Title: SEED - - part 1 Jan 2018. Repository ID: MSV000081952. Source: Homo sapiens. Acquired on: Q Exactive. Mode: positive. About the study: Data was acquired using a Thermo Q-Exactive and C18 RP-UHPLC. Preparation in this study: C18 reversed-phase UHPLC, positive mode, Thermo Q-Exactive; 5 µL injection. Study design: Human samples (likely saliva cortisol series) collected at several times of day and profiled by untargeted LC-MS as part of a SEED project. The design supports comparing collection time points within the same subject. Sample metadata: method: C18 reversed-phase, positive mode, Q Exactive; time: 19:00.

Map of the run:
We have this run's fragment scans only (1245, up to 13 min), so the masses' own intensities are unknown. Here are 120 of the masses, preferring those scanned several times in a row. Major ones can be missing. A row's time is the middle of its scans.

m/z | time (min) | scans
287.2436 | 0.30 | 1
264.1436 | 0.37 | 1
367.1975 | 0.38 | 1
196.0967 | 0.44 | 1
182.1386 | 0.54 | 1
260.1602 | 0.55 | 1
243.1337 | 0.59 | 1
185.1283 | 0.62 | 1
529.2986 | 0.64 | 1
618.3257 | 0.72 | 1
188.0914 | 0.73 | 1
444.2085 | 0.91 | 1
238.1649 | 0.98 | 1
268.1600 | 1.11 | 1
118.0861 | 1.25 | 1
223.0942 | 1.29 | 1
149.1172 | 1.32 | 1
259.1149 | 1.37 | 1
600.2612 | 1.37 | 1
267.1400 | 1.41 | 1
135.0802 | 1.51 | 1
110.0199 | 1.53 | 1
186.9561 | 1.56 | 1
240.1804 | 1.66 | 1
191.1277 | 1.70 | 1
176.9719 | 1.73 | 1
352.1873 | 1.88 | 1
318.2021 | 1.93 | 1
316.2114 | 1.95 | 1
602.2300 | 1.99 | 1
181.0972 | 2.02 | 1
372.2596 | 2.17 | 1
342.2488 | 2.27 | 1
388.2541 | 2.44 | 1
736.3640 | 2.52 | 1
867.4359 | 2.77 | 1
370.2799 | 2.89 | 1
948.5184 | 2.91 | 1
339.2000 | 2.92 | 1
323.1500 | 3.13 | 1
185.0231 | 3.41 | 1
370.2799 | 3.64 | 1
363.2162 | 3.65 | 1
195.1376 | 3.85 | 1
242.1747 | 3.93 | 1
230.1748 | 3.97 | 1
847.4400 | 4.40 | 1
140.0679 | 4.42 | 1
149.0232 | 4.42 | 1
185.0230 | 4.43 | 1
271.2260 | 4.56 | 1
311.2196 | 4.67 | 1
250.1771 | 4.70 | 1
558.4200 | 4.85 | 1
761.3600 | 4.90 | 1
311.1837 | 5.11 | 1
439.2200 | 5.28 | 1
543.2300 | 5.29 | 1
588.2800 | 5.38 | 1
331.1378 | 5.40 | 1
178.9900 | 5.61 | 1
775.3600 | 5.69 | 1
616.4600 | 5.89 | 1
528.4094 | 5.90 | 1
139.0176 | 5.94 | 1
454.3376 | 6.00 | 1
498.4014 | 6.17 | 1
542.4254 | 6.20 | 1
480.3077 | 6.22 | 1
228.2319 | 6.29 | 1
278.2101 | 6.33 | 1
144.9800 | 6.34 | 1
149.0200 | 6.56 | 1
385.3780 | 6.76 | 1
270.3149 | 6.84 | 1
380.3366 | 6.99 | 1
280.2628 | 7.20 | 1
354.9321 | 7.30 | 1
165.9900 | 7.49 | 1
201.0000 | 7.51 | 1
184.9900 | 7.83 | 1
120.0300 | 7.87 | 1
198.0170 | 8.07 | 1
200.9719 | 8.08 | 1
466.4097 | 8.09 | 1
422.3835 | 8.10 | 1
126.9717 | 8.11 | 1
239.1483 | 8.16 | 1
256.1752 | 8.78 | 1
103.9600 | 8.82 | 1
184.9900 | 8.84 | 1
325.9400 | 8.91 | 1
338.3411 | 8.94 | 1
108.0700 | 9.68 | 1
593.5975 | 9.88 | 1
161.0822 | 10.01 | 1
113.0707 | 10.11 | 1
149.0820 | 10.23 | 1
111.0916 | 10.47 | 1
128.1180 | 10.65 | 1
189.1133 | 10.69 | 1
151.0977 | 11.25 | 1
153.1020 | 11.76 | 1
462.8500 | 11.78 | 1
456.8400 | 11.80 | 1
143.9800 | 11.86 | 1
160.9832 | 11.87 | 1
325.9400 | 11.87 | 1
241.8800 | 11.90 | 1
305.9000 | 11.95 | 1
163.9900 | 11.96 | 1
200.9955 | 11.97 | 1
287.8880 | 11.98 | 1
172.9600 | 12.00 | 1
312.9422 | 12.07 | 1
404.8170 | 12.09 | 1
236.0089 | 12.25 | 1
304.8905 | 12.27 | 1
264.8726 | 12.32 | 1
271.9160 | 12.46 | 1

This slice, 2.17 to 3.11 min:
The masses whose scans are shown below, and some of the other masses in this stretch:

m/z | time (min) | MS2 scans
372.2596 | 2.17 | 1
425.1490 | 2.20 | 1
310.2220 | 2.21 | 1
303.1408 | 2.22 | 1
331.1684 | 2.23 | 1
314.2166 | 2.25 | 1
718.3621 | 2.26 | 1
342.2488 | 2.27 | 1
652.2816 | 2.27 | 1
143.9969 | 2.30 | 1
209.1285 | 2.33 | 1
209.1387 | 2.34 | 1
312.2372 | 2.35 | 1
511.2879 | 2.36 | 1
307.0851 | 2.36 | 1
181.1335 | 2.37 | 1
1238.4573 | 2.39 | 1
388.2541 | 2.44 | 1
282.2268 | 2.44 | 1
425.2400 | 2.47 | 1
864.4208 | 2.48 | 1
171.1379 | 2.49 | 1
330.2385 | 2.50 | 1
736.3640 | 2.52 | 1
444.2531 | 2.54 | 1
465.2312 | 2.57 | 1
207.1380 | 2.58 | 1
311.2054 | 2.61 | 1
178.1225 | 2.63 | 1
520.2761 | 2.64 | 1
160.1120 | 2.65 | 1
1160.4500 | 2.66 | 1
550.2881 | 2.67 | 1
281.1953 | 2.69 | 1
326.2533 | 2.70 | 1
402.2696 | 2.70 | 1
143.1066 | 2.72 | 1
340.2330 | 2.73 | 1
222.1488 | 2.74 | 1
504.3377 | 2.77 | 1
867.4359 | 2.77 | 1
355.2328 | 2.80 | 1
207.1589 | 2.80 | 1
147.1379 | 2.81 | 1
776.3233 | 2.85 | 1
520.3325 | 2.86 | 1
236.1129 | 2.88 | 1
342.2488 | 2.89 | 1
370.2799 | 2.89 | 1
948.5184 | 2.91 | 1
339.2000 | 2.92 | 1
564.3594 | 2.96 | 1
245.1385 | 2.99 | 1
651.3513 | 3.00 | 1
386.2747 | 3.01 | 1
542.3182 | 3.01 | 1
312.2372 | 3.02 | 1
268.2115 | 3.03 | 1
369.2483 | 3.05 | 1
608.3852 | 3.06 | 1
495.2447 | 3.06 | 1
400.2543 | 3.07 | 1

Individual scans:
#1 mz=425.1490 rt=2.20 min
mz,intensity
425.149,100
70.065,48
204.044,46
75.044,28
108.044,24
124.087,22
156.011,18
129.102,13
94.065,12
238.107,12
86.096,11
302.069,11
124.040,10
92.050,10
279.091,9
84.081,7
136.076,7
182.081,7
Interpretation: Ion formula probably C18H25N4O6S+. (p = 0.61).
Annotated peaks: 425.149 C18H25N4O6S+ (precursor); 302.069 C12H16NO6S+; 279.091 C12H15N4O2S+; 238.107 C12H16NO4+; 182.081 C9H12NO3+; 156.011 C6H6NO2S+; 136.076 C8H10NO+; 129.102 C6H13N2O+; 124.087 C6H10N3+; 124.040 C6H6NO2+; 108.044 C6H6NO+; 94.065 C6H8N+; 92.050 C6H6N+; 86.096 C5H12N+; 84.081 C5H10N+; 75.044 C3H7O2+; 70.065 C4H8N+
Possible structures for C18H24N4O6S [M+H]+ (probability): Cc1cc(C)nc(NS(=O)(=O)c2ccc(NC3OC(C)C(O)C(O)C3O)cc2)n1 (in silico), p=0.16; not listed, p=0.84

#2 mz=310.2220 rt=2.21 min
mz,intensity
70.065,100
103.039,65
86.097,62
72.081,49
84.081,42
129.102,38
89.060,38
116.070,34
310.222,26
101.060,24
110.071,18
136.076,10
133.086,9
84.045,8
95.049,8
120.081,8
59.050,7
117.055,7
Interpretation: Ion formula probably C14H32NO6+. (p = 0.59).
Annotated peaks: 310.222 C14H32NO6+ (precursor); 136.076 C8H10NO+; 133.086 C6H13O3+; 120.081 C8H10N+; 117.055 C5H9O3+; 116.070 C5H10NO2+; 103.039 C4H7O3+; 101.060 C5H9O2+; 95.049 C6H7O+; 89.060 C4H9O2+; 86.097 C5H12N+; 84.081 C5H10N+; 84.045 C4H6NO+; 72.081 C4H10N+; 70.065 C4H8N+; 59.050 C3H7O+
Possible structures for C14H31NO6 [M+H]+ (probability): COCCOCCOCCNCCOCCOCCOC, p=0.13; not listed, p=0.87

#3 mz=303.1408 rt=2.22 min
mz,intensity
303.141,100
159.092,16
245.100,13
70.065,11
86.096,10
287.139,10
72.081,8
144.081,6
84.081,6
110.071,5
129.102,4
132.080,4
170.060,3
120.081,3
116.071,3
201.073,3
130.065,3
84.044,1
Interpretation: Ranked ion formulas (unconfirmed): C10H19N6O5+, score 0.23. Small ions: 132.080 C9H10N+, 130.065 C9H8N+, 129.102 C6H13N2O+, 120.081 C8H10N+, 110.071 C5H8N3+, 86.096 C5H12N+, 84.081 C5H10N+, 84.044 C4H6NO+, 72.081 C4H10N+, 70.065 C4H8N+. Often a marker: 130.065 (indole methylene), 120.081 (phenylalanine immonium), 110.071 (histidine immonium); isomers are possible.

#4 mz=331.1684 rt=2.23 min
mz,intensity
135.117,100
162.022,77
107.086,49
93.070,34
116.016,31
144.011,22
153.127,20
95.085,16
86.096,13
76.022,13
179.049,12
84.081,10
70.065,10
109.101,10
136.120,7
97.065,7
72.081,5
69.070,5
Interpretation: Composition C15H27N2O4S+; not identified further. (p = 0.95).
Annotated peaks: 162.022 C5H8NO3S+; 153.127 C10H17O+; 144.011 C5H6NO2S+; 135.117 C10H15+; 116.016 C4H6NOS+; 109.101 C8H13+; 107.086 C8H11+; 97.065 C6H9O+; 95.085 C7H11+; 93.070 C7H9+; 86.096 C5H12N+; 84.081 C5H10N+; 76.022 C2H6NS+; 72.081 C4H10N+; 70.065 C4H8N+; 69.070 C5H9+

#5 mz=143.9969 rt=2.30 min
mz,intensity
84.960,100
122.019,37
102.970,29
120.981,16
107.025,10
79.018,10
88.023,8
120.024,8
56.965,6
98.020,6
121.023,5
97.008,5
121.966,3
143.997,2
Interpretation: Likely inorganic or metal-containing ion. (p = 0.80)

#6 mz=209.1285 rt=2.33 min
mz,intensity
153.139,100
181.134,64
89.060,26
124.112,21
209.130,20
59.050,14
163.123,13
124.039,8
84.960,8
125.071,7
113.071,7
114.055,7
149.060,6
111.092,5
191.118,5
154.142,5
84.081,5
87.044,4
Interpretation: Composition C11H17N2O2+; not identified further. (p = 0.94).
Annotated peaks: 209.130 C11H17N2O2+ (precursor); 191.118 C11H15N2O+ (loss of H2O); 181.134 C10H17N2O+ (loss of CO); 163.123 C10H15N2+ (loss of CH2O2); 153.139 C9H17N2+ (loss of C2O2); 149.060 C9H9O2+ (loss of C2H8N2); 125.071 C6H9N2O+ (loss of C5H8O); 124.112 C8H14N+ (loss of C3H3NO2); 124.039 C6H6NO2+ (loss of C5H11N); 114.055 C5H8NO2+ (loss of C6H9N); 113.071 C5H9N2O+ (loss of C6H8O); 111.092 C6H11N2+ (loss of C5H6O2); 87.044 C4H7O2+; 84.081 C5H10N+; 59.050 C3H7O+

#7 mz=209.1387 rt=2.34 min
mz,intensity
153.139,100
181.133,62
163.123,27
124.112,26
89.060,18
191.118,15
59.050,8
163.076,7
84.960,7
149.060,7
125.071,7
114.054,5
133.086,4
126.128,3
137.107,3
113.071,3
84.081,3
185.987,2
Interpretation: Composition C9H21O5+; not identified further. This scan alone may not settle the call. Some main peaks are unassigned, so the spectrum may be mixed.

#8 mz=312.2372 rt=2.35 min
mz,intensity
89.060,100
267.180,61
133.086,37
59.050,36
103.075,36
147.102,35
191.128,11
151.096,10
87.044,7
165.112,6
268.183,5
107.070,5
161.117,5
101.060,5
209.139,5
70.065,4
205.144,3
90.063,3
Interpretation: Ion formula probably C14H34NO6+. The call may need more than this one scan. (p = 0.63).
Annotated peaks: 267.180 C12H27O6+ (loss of C2H7N); 209.139 C9H21O5+; 165.112 C7H17O4+; 161.117 C8H17O3+; 151.096 C6H15O4+; 147.102 C7H15O3+; 133.086 C6H13O3+; 107.070 C4H11O3+; 103.075 C5H11O2+; 101.060 C5H9O2+; 89.060 C4H9O2+; 87.044 C4H7O2+; 59.050 C3H7O+

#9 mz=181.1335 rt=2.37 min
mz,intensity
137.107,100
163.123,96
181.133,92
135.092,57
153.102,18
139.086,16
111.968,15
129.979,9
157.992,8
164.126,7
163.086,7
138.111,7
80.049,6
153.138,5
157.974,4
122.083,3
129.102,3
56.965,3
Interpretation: Composition C10H17N2O+; not identified further. (p = 1.00).
Annotated peaks: 181.133 C10H17N2O+ (precursor); 163.123 C10H15N2+ (loss of H2O); 153.138 C9H17N2+ (loss of CO); 153.102 C8H13N2O+ (loss of C2H4); 139.086 C7H11N2O+ (loss of C3H6); 137.107 C8H13N2+ (loss of C2H4O); 135.092 C8H11N2+ (loss of C2H6O); 80.049 C5H6N+

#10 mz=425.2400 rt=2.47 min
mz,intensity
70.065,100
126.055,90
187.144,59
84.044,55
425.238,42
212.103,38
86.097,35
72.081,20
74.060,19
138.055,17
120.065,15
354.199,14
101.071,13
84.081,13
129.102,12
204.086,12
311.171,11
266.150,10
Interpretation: Small ions: 138.055 C7H8NO2+, 129.102 C6H13N2O+, 126.055 C6H8NO2+, 120.065 C4H10NO3+, 101.071 C4H9N2O+, 86.097 C5H12N+, 84.081 C5H10N+, 84.044 C4H6NO+, 74.060 C3H8NO+, 72.081 C4H10N+, 70.065 C4H8N+. Often a marker: 86.097 (leucine or isoleucine immonium), 84.044 (glutamate or glutamine fragment), 70.065 (proline immonium); isomers are possible.

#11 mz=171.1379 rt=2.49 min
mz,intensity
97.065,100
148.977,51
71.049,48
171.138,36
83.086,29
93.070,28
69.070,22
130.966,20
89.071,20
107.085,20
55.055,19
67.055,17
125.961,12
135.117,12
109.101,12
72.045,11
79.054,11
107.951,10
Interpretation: Composition C10H19O2+; not identified further. (p = 1.00).
Annotated peaks: 171.138 C10H19O2+ (precursor); 135.117 C10H15+ (loss of 2 H2O); 109.101 C8H13+ (loss of C2H6O2); 107.085 C8H11+; 97.065 C6H9O+ (loss of C4H10O); 93.070 C7H9+; 83.086 C6H11+ (loss of C4H8O2); 79.054 C6H7+; 71.049 C4H7O+; 69.070 C5H9+; 67.055 C5H7+; 55.055 C4H7+

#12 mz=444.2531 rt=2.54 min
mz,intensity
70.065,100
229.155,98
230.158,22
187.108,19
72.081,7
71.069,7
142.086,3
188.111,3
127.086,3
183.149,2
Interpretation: Likely formula C20H34N4O7 ([M+H]+, ion C20H35N4O7+). The selected precursor is its M+1 isotope peak. (p = 0.75)

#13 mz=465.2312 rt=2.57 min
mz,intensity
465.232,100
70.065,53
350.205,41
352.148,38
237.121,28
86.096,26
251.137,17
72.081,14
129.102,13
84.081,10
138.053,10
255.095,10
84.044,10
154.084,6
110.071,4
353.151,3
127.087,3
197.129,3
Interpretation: Likely formula C20H34N4O7 ([M+Na]+, ion C20H34N4NaO7+). (p = 0.98).
Annotated peaks: 465.232 C20H34N4NaO7+ (precursor); 352.148 C14H23N3NaO6+; 350.205 C16H29N3NaO4+; 255.095 C9H16N2NaO5+; 251.137 C11H20N2NaO3+; 237.121 C10H18N2NaO3+; 197.129 C10H17N2O2+; 154.084 C6H13NNaO2+; 138.053 C5H9NNaO2+; 129.102 C6H13N2O+; 127.087 C6H11N2O+; 110.071 C5H8N3+; 86.096 C5H12N+; 84.081 C5H10N+; 84.044 C4H6NO+; 72.081 C4H10N+; 70.065 C4H8N+
Possible structures for C20H34N4O7 [M+Na]+ (probability): CCC(C)C(NC(=O)C1CCCN1C(=O)C(NC(=O)C(N)CC(=O)O)C(C)C)C(=O)O (in silico), p=0.07; CC(C)CC(NC(=O)C1CCCN1C(=O)C(NC(=O)C(N)CC(=O)O)C(C)C)C(=O)O (in silico), p=0.05; not listed, p=0.88

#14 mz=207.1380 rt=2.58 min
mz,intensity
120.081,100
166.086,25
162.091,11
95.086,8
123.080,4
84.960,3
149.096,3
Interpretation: Small ions: 95.086 C7H11+.

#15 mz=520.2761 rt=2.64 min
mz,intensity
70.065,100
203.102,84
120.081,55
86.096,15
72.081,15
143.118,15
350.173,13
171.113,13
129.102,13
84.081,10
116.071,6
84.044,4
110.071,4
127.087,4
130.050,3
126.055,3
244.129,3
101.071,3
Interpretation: Likely formula C25H37N5O7 ([M+H]+, ion C25H38N5O7+). (p = 0.98).
Annotated peaks: 350.173 C19H26O6+•; 203.102 C8H15N2O4+; 171.113 C8H15N2O2+; 143.118 C7H15N2O+; 129.102 C6H13N2O+; 120.081 C8H10N+; 116.071 C5H10NO2+; 86.096 C5H12N+; 84.081 C5H10N+; 84.044 C4H6NO+; 72.081 C4H10N+; 70.065 C4H8N+
Possible structures for C25H37N5O7 [M+H]+ (probability): CC(N)C(=O)NC(C(=O)NC(Cc1ccccc1)C(=O)N1CCCC1C(=O)NC(CO)C(=O)O)C(C)C (in silico), p=0.14; not listed, p=0.86

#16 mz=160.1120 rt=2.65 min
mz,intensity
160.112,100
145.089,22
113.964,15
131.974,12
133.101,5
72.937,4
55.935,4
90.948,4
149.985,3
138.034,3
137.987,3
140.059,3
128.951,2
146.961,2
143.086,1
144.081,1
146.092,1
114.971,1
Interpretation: Ion formula probably C11H14N+.

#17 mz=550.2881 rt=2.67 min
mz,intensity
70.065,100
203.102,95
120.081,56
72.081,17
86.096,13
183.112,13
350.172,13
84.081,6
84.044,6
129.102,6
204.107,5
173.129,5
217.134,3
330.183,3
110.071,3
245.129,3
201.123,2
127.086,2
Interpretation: Likely formula C26H39N5O8 ([M+H]+, ion C26H40N5O8+). (p = 0.99). Likely class: Polypeptides.
Annotated peaks: 350.172 C17H24N3O5+; 203.102 C8H15N2O4+; 183.112 C9H15N2O2+; 173.129 C8H17N2O2+; 129.102 C6H13N2O+; 120.081 C8H10N+; 86.096 C5H12N+; 84.081 C5H10N+; 84.044 C4H6NO+; 72.081 C4H10N+; 70.065 C4H8N+
Possible structures for C26H39N5O8 [M+H]+ (probability): CC(C)C(N)C(=O)NC(C(=O)NC(Cc1ccccc1)C(=O)N1CCCC1C(=O)NC(CO)C(=O)O)C(C)O (in silico), p=0.10; not listed, p=0.90

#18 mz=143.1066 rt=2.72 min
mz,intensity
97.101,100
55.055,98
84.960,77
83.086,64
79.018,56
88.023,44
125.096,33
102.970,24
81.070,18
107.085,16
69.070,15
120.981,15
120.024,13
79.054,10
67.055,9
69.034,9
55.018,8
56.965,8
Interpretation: Likely formula C8H14O2 ([M+H]+, ion C8H15O2+). (p = 0.92).
Annotated peaks: 125.096 C8H13O+ (loss of H2O); 107.085 C8H11+ (loss of 2 H2O); 97.101 C7H13+ (loss of CH2O2); 83.086 C6H11+ (loss of C2H4O2); 81.070 C6H9+ (loss of C2H6O2); 79.054 C6H7+; 69.070 C5H9+ (loss of C3H6O2); 69.034 C4H5O+ (loss of C4H10O); 67.055 C5H7+ (loss of C3H8O2); 55.055 C4H7+ (loss of C4H8O2); 55.018 C3H3O+ (loss of C5H12O)
Possible structures for C8H14O2 [M+H]+ (probability): CCCC1CCCC(=O)O1, p=0.22; gamma-Octanolactone, CCCCC1CCC(=O)O1, p=0.08; 4,7-dimethyloxepan-2-one, CC1CCC(C)OC(=O)C1, p=0.03; not listed, p=0.67

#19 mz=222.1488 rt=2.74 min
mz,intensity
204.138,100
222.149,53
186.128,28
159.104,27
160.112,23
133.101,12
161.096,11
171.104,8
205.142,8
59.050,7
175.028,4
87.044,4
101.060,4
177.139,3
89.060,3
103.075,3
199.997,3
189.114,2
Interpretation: Composition C13H20NO2+; not identified further. (p = 1.00).
Annotated peaks: 222.149 C13H20NO2+ (precursor); 204.138 C13H18NO+ (loss of H2O); 186.128 C13H16N+ (loss of 2 H2O); 161.096 C11H13O+ (loss of C2H7NO); 160.112 C11H14N+ (loss of C2H6O2); 159.104 C11H13N+•; 133.101 C10H13+ (loss of C3H7NO2); 59.050 C3H7O+

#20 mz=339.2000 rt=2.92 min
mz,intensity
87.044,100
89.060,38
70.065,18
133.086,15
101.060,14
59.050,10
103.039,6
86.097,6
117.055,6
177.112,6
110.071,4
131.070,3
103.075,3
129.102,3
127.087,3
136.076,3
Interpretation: Small ions: 133.086 C6H13O3+, 117.055 C5H9O3+, 103.039 C4H7O3+, 101.060 C5H9O2+, 89.060 C4H9O2+, 87.044 C4H7O2+, 86.097 C5H12N+, 70.065 C4H8N+, 59.050 C3H7O+. Often a marker: 89.060 (polyethylene glycol unit), 70.065 (proline immonium); isomers are possible.

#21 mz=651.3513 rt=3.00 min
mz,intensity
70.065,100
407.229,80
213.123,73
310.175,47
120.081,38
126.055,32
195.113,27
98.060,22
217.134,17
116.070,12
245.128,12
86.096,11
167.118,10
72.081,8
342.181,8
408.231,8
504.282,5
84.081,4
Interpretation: Likely formula C34H46N6O7 ([M+H]+, ion C34H47N6O7+). (p = 0.99).
Annotated peaks: 504.282 C25H38N5O6+; 407.229 C20H31N4O5+; 342.181 C19H24N3O3+; 310.175 C15H24N3O4+; 245.128 C14H17N2O2+; 217.134 C13H17N2O+; 213.123 C10H17N2O3+; 195.113 C10H15N2O2+; 167.118 C9H15N2O+; 126.055 C6H8NO2+; 120.081 C8H10N+; 116.070 C5H10NO2+; 98.060 C5H8NO+; 86.096 C5H12N+; 84.081 C5H10N+; 72.081 C4H10N+; 70.065 C4H8N+
Possible structures for C34H46N6O7 [M+H]+ (probability): NC(Cc1ccccc1)C(=O)N1CCCC1C(=O)N1CCCC1C(=O)N1CCCC1C(=O)N1CCCC1C(=O)N1CCCC1C(=O)O (in silico), p=0.15; not listed, p=0.85

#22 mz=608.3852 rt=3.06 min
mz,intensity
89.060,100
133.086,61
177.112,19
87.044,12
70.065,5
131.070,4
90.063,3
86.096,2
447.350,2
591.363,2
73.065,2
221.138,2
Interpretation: Composition C26H58NO14+; not identified further. (p = 0.99).
Annotated peaks: 177.112 C8H17O4+; 133.086 C6H13O3+; 131.070 C6H11O3+; 89.060 C4H9O2+; 87.044 C4H7O2+

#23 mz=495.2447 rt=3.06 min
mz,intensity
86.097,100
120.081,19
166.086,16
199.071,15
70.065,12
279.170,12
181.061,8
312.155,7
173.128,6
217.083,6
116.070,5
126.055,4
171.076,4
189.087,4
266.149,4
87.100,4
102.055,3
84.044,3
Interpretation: Likely formula C23H34N4O8 ([M+H]+, ion C23H35N4O8+). (p = 1.00).
Annotated peaks: 312.155 C14H22N3O5+; 279.170 C15H23N2O3+; 217.083 C8H13N2O5+; 199.071 C8H11N2O4+; 181.061 C8H9N2O3+; 173.128 C8H17N2O2+; 171.076 C7H11N2O3+; 166.086 C9H12NO2+; 126.055 C6H8NO2+; 120.081 C8H10N+; 116.070 C5H10NO2+; 86.097 C5H12N+; 70.065 C4H8N+
Possible structures for C23H34N4O8 [M+H]+ (probability): CC(C)CC(NC(=O)C(CO)NC(=O)C(N)CCC(=O)O)C(=O)NC(Cc1ccccc1)C(=O)O (in silico), p=0.20; not listed, p=0.80

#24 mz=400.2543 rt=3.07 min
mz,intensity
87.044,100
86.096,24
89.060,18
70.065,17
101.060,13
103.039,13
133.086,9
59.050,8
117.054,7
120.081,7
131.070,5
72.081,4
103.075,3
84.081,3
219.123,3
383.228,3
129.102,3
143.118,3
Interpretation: Composition C17H38NO9+; not identified further. (p = 0.97).
Annotated peaks: 133.086 C6H13O3+; 131.070 C6H11O3+; 117.054 C5H9O3+; 103.039 C4H7O3+; 101.060 C5H9O2+; 89.060 C4H9O2+; 87.044 C4H7O2+; 59.050 C3H7O+

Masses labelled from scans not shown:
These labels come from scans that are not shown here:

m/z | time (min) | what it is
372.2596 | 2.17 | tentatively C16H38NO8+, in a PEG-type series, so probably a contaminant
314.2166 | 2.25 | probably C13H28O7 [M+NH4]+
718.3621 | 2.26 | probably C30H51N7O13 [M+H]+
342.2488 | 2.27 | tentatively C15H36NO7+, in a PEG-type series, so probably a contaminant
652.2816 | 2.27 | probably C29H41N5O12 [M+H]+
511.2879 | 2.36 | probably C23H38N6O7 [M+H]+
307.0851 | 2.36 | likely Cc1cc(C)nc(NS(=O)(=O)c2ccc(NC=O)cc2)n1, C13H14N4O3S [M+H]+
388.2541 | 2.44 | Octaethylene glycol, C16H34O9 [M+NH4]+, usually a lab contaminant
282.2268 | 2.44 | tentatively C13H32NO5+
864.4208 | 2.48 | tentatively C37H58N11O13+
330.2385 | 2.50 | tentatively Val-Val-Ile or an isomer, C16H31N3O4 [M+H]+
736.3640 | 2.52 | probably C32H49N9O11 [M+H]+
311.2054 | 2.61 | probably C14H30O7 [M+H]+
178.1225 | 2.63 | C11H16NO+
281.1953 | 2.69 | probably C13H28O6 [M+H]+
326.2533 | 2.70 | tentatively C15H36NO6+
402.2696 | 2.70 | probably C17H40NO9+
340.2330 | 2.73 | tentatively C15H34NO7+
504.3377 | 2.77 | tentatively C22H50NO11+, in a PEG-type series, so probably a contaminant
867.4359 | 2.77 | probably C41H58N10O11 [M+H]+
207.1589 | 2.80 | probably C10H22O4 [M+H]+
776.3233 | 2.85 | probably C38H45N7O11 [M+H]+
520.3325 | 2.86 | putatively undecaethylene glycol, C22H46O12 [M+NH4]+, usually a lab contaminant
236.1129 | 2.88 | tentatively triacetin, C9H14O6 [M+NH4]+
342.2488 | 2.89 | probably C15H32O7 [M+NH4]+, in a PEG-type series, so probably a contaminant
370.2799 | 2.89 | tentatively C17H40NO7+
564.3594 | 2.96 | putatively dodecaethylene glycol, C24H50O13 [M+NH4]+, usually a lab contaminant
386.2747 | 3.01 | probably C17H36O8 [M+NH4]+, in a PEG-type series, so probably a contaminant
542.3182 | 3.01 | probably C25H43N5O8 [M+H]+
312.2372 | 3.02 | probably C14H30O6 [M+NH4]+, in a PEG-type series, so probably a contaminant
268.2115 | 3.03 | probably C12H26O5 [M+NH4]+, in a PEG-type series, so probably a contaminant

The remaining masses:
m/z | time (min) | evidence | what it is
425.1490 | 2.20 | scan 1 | tentatively C18H25N4O6S+
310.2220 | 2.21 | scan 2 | tentatively C14H32NO6+
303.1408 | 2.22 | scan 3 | unknown
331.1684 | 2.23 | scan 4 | C15H27N2O4S+
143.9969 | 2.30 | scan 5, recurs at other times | probably an inorganic or metal-containing ion (perhaps background, or a peak's tail)
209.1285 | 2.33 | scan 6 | C11H17N2O2+
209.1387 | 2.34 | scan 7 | probably C9H21O5+ (the spectrum may be mixed)
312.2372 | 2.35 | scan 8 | tentatively C14H34NO6+, in a PEG-type series, so probably a contaminant
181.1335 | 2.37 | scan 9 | C10H17N2O+
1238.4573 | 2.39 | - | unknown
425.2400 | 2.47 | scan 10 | unknown
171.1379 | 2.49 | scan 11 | C10H19O2+
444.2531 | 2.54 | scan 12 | perhaps an isotope peak of C20H35N4O7+
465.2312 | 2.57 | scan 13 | probably C20H34N4O7 [M+Na]+
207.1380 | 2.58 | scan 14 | unknown
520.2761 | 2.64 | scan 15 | probably C25H37N5O7 [M+H]+
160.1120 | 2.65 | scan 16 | tentatively C11H14N+
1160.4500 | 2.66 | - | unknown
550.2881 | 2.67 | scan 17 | probably C26H39N5O8 [M+H]+
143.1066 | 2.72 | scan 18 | probably C8H14O2 [M+H]+
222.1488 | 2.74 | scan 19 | C13H20NO2+
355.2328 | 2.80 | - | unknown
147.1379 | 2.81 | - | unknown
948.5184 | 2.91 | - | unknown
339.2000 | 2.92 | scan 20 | unknown
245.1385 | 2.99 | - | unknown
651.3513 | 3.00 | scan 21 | probably C34H46N6O7 [M+H]+
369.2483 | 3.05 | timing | probably [M+H]+ of the molecule that gives 386.2747 (C17H36O8), in a PEG-type series, so probably a contaminant
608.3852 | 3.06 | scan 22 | C26H58NO14+, in a PEG-type series, so probably a contaminant
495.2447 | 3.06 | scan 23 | probably C23H34N4O8 [M+H]+
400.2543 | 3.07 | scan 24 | C17H38NO9+

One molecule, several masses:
- At 3.01 min, 2 masses probably come from one molecule, C17H36O8, in a PEG-type series, so probably a contaminant: 386.2747 [M+NH4]+ and 369.2483 [M+H]+.